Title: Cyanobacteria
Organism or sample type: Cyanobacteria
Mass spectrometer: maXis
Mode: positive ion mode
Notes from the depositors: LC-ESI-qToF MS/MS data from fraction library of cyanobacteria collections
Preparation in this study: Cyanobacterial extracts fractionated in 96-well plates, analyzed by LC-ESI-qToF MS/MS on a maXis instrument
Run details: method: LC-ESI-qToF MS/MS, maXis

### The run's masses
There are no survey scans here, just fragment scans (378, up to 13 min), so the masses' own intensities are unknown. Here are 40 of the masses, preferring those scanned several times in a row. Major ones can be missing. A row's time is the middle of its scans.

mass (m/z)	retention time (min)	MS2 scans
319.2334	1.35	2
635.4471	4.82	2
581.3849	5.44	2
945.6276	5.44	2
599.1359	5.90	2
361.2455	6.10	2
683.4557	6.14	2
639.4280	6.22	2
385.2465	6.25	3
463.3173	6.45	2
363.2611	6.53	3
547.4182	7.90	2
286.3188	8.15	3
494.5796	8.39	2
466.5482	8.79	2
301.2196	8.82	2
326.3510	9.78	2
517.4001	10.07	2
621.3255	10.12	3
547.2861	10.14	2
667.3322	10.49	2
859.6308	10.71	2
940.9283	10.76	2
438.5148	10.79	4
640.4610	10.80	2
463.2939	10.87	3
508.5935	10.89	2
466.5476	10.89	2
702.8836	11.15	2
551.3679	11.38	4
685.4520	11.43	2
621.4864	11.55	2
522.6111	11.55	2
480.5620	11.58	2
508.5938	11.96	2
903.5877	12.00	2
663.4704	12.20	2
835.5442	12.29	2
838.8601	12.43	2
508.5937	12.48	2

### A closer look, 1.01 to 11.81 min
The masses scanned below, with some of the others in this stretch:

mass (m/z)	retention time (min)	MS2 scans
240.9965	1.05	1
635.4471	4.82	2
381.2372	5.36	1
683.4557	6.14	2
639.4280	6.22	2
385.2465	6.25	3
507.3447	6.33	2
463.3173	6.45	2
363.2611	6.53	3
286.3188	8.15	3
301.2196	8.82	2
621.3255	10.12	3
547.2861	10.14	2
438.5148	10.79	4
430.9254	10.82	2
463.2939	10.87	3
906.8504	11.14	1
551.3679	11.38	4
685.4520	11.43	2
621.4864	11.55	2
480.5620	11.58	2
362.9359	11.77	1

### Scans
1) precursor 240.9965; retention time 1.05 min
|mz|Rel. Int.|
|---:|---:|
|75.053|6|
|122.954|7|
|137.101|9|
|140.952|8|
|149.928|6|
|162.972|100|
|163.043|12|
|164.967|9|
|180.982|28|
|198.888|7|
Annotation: Likely inorganic or metal-containing ion. Confidence 0.80.

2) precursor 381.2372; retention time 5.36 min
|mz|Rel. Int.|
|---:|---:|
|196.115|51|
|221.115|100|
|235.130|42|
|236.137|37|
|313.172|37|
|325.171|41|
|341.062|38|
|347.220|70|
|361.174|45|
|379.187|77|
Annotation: Tentative composition C23H34NaO3+. Another ion of the same compound would help confirm this. Some main peaks are unassigned, so the spectrum may be mixed.

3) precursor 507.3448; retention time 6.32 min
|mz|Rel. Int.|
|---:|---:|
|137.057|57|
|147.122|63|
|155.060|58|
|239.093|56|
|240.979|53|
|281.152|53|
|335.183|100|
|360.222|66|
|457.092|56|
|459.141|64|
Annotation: Tentative composition C26H52O7P+. Another ion of the same compound would help confirm this.

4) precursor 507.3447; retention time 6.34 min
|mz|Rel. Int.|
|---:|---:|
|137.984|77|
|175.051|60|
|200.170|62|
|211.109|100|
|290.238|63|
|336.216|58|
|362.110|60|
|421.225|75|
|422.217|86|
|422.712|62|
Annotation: Tentative composition C26H52O7P+. Another ion of the same compound would help confirm this.

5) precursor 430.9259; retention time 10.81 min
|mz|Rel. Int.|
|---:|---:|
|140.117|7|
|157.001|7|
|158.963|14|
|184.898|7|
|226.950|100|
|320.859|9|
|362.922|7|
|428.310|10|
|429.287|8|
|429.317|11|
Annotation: Likely inorganic or metal-containing ion. This scan alone may not settle the call. Confidence 0.71.

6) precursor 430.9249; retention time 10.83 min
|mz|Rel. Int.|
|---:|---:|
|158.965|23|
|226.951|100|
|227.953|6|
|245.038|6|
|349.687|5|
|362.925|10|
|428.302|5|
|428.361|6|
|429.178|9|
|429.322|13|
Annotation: Likely inorganic or metal-containing ion. Confidence 0.80.

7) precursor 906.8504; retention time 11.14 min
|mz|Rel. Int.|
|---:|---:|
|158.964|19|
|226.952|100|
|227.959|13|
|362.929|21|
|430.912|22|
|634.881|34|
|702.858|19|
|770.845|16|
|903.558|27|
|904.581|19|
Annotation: Tentative composition C57H112NO6+. Some main peaks are unassigned, so the spectrum may be mixed.

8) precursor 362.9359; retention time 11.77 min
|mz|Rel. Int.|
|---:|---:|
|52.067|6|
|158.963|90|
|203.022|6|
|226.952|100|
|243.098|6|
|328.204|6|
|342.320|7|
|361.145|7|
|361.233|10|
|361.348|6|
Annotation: Likely inorganic or metal-containing ion. Confidence 0.80.

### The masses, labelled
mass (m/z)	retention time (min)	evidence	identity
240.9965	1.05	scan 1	probably an inorganic or metal-containing ion
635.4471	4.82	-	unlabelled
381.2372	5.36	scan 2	tentatively C23H34NaO3+ (the spectrum may be mixed)
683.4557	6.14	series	likely a PEG-type polymer or detergent, one of a series 44.026 Da apart in neutral mass
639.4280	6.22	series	likely a PEG-type polymer or detergent, one of a series 44.026 Da apart in neutral mass
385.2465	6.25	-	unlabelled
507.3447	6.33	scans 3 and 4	tentatively C26H52O7P+, in a PEG-type series, so probably a contaminant
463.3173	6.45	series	likely a PEG-type polymer or detergent, one of a series 44.026 Da apart in neutral mass
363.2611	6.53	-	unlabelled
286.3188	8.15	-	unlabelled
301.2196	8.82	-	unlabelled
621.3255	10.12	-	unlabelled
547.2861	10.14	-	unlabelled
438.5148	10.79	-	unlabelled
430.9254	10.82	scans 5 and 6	probably an inorganic or metal-containing ion
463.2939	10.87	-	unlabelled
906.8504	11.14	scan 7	tentatively C57H112NO6+ (the spectrum may be mixed)
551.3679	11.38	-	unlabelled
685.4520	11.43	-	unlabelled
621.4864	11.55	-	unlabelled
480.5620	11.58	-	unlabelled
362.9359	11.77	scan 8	probably an inorganic or metal-containing ion